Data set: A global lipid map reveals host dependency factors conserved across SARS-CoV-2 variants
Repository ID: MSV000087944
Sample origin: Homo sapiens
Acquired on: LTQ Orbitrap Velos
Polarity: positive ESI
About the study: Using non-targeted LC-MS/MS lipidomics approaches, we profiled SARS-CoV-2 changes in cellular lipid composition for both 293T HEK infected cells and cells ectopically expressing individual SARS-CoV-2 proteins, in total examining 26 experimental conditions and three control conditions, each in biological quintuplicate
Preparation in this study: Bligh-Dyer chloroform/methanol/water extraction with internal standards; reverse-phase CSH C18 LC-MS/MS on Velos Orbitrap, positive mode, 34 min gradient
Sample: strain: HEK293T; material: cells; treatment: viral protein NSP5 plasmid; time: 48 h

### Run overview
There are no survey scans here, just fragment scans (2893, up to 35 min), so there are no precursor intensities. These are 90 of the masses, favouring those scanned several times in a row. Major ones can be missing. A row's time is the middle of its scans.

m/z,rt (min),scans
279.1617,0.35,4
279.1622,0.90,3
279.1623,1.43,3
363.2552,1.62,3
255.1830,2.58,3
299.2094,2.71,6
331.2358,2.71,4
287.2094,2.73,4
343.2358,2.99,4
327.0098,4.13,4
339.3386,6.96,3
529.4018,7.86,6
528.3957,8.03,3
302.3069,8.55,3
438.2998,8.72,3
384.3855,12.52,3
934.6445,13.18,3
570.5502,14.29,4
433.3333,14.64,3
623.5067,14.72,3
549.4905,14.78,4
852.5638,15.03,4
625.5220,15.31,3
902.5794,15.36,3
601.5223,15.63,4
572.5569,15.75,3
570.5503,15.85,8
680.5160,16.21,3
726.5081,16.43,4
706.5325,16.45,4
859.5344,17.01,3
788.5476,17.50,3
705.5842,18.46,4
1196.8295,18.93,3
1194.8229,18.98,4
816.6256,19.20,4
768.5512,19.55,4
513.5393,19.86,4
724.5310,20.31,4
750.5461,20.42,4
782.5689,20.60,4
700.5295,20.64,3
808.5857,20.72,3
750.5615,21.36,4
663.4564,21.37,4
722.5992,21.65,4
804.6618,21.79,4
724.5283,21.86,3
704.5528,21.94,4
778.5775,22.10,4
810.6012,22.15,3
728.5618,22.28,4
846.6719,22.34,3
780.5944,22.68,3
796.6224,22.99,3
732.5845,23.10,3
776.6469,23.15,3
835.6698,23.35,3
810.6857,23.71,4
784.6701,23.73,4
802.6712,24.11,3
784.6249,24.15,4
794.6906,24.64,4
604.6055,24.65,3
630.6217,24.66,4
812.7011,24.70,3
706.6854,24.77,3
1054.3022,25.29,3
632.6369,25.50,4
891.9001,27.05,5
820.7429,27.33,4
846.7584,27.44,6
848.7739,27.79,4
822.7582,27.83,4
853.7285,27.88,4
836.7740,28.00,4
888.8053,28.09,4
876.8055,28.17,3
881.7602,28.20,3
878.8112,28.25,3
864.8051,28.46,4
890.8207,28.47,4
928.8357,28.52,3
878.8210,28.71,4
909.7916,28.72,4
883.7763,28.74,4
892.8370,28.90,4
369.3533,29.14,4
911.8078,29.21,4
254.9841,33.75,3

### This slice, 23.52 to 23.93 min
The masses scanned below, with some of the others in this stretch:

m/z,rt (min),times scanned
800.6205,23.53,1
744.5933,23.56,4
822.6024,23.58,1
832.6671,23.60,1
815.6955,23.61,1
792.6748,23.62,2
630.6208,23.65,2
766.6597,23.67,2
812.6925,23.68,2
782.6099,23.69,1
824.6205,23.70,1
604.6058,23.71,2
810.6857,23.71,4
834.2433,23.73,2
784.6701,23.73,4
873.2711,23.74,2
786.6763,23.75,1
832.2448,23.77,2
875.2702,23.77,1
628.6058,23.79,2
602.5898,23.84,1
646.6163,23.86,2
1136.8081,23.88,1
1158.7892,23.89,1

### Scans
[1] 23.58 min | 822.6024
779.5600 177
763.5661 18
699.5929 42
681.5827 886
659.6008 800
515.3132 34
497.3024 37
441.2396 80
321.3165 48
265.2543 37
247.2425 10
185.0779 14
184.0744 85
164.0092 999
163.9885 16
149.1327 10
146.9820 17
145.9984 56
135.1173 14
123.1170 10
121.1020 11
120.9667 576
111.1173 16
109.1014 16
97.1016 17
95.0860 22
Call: Composition C45H86NNaO8P+; not identified further.
Annotated peaks:
m/z 779.5600 C43H81NaO8P+
m/z 699.5929 C43H80NaO5+
m/z 659.6008 C43H79O4+
m/z 441.2396 C21H39NaO6P+
m/z 321.3165 C22H41O+
m/z 164.0092 C2H8NNaO4P+
m/z 145.9984 C2H6NNaO3P+

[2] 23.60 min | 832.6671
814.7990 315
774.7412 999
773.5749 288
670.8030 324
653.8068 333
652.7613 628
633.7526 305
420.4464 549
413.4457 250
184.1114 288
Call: Best ion formula, uncertain: C48H91NNaO8+. This ion alone may not settle the call.

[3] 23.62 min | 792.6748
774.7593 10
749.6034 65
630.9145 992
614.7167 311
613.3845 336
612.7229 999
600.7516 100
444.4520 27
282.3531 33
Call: Composition C48H90NO7+; not identified further. This scan alone may not settle the call. Much of the strong signal is not assigned to this ion.

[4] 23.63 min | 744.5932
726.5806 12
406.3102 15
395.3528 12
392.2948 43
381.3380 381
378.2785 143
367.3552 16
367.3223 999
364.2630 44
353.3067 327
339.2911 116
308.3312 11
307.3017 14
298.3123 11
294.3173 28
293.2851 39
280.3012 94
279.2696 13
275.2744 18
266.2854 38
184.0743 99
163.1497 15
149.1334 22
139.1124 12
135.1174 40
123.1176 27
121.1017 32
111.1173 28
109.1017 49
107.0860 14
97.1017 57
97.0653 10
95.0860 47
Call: C42H83NO7P+; most likely C42H82NO7P as [M+H]+. No structure assigned. Class: Glycerophospholipids.
Annotated peaks:
m/z 392.2948 C20H43NO4P+
m/z 381.3380 C24H45O3+
m/z 378.2785 C19H41NO4P+
m/z 367.3223 C23H43O3+
m/z 364.2630 C18H39NO4P+
m/z 353.3067 C22H41O3+
m/z 339.2911 C21H39O3+
m/z 280.3012 C19H38N+
m/z 184.0743 C5H15NO4P+
m/z 109.1017 C8H13+
m/z 97.1017 C7H13+
m/z 95.0860 C7H11+

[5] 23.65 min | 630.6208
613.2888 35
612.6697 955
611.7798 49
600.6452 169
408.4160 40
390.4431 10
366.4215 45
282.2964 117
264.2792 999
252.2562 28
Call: Composition C42H80NO2+; not identified further. This scan alone may not settle the call. Much of the strong signal is not assigned to this ion.

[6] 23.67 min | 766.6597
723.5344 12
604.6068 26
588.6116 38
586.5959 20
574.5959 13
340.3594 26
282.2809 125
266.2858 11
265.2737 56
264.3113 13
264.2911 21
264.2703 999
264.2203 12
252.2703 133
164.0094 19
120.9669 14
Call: C46H88NO7+; most likely C46H89NO8 as [M+H-H2O]+. No structure assigned.
Annotated peaks:
m/z 282.2809 C18H36NO+
m/z 264.2703 C18H34N+
m/z 252.2703 C17H34N+

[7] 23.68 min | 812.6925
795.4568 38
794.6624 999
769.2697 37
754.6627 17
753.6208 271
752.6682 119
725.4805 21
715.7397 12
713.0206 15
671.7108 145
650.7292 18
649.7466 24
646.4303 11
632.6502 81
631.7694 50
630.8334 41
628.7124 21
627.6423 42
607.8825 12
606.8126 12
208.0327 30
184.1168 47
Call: Best ion formula, uncertain: C48H92NO8+. What was isolated is the M+2 isotope of that ion.

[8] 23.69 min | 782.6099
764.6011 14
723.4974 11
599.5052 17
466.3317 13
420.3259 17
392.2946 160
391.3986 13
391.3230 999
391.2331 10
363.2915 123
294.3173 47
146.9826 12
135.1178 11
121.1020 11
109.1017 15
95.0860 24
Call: Composition C45H85NO7P+; not identified further.
Annotated peaks:
m/z 392.2946 C20H43NO4P+
m/z 391.3230 C25H43O3+
m/z 363.2915 C23H39O3+
m/z 294.3173 C20H40N+

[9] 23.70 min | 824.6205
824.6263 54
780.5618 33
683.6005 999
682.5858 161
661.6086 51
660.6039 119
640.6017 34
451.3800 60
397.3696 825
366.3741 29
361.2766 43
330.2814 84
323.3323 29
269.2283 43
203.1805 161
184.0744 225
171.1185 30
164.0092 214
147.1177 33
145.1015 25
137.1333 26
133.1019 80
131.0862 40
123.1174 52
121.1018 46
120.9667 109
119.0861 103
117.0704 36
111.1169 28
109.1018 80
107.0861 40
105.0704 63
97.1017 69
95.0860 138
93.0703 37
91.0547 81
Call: Composition C47H87NO8P+; not identified further.
Annotated peaks:
m/z 824.6263 C47H87NO8P+ precursor
m/z 683.6005 C45H79O4+
m/z 451.3800 C28H51O4+
m/z 397.3696 C25H49O3+
m/z 361.2766 C23H37O3+
m/z 330.2814 C22H36NO+
m/z 269.2283 C20H29+
m/z 203.1805 C15H23+
m/z 184.0744 C5H15NO4P+
m/z 133.1019 C10H13+
m/z 131.0862 C10H11+
m/z 123.1174 C9H15+
m/z 121.1018 C9H13+
m/z 119.0861 C9H11+
m/z 109.1018 C8H13+
m/z 105.0704 C8H9+
m/z 97.1017 C7H13+
m/z 95.0860 C7H11+
m/z 91.0547 C7H7+

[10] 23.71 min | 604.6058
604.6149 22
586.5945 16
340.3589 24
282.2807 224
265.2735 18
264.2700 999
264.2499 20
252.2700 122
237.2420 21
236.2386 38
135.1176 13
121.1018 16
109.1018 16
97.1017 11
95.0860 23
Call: Level 3: Cer 18:1;O2/22:0 | C40H79NO3 | [M+H-H2O]+.
Annotated peaks:
m/z 282.2807 C18H36NO+
m/z 264.2700 C18H34N+
m/z 252.2700 C17H34N+

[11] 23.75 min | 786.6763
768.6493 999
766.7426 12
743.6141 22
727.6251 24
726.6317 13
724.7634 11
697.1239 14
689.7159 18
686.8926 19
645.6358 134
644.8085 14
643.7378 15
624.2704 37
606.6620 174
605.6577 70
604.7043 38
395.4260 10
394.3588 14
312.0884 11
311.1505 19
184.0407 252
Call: Tentatively the lipid HexCer 40:1;O2 (C46H89NO8, [M+H]+). What was isolated is the M+2 isotope of that ion.

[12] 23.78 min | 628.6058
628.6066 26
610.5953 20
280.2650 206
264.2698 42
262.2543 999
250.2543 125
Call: Composition C42H78NO2+; not identified further.
Annotated peaks:
m/z 628.6066 C42H78NO2+ precursor
m/z 280.2650 C18H34NO+
m/z 264.2698 C18H34N+
m/z 262.2543 C18H32N+
m/z 250.2543 C17H32N+

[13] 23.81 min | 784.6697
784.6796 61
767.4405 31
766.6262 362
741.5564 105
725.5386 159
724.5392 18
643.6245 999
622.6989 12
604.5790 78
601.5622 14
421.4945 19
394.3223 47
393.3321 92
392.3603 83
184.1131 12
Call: Best ion formula, uncertain: C46H90NO8+. This scan alone may not settle the call.
Annotated peaks:
m/z 643.6245 C40H83O5+

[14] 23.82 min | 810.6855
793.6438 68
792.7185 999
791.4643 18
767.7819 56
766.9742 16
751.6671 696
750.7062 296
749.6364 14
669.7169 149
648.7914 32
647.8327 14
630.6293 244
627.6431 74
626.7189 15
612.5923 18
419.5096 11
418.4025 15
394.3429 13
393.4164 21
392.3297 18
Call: Best ion formula, uncertain: C48H92NO8+. Much of the strong signal is not assigned to this ion.

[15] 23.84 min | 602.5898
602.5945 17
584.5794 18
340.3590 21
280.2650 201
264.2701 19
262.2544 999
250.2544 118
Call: Composition C40H76NO2+; not identified further. Class: Fatty Acyls.
Annotated peaks:
m/z 602.5945 C40H76NO2+ precursor
m/z 280.2650 C18H34NO+
m/z 262.2544 C18H32N+
m/z 250.2544 C17H32N+

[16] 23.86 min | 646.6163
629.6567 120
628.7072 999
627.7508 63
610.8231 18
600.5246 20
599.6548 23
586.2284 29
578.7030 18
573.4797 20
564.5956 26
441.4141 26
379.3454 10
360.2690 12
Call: Reads as inorganic or metal-containing ion.

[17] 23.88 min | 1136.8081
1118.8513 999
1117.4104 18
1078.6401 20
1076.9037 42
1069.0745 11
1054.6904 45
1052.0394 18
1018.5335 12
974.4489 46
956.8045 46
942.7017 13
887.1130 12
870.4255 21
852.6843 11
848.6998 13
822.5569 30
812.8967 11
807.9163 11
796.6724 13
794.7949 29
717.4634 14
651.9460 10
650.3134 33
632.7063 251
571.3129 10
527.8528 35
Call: Best ion formula, uncertain: C60H114NO18+. This scan alone may not settle the call. Much of the strong signal is not assigned to this ion.

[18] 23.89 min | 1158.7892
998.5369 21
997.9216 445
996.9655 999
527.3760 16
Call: Best ion formula, uncertain: C60H113NNaO18+. This ion alone may not settle the call.

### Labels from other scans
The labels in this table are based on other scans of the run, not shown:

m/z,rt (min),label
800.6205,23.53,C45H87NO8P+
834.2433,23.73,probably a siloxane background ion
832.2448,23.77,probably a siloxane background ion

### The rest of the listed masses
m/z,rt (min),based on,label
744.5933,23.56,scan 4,probably C42H82NO7P [M+H]+
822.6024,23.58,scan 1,C45H86NNaO8P+
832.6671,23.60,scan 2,tentatively C48H91NNaO8+
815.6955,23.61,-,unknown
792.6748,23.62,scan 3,probably C48H90NO7+ (the spectrum may be mixed)
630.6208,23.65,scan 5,probably C42H80NO2+ (the spectrum may be mixed)
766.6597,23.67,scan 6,probably C46H89NO8 [M+H-H2O]+
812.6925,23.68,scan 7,perhaps an isotope peak of C48H92NO8+
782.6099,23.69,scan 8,C45H85NO7P+
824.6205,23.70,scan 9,C47H87NO8P+
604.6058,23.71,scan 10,"Cer 18:1;O2/22:0, C40H79NO3 [M+H-H2O]+"
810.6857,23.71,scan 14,tentatively C48H92NO8+ (the spectrum may be mixed)
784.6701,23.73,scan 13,tentatively C46H90NO8+
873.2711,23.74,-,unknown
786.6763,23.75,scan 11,perhaps an isotope peak of C46H90NO8+
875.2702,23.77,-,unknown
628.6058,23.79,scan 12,C42H78NO2+
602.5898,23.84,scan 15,C40H76NO2+
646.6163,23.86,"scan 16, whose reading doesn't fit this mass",unknown
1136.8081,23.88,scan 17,tentatively C60H114NO18+ (the spectrum may be mixed)
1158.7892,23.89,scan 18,tentatively C60H113NNaO18+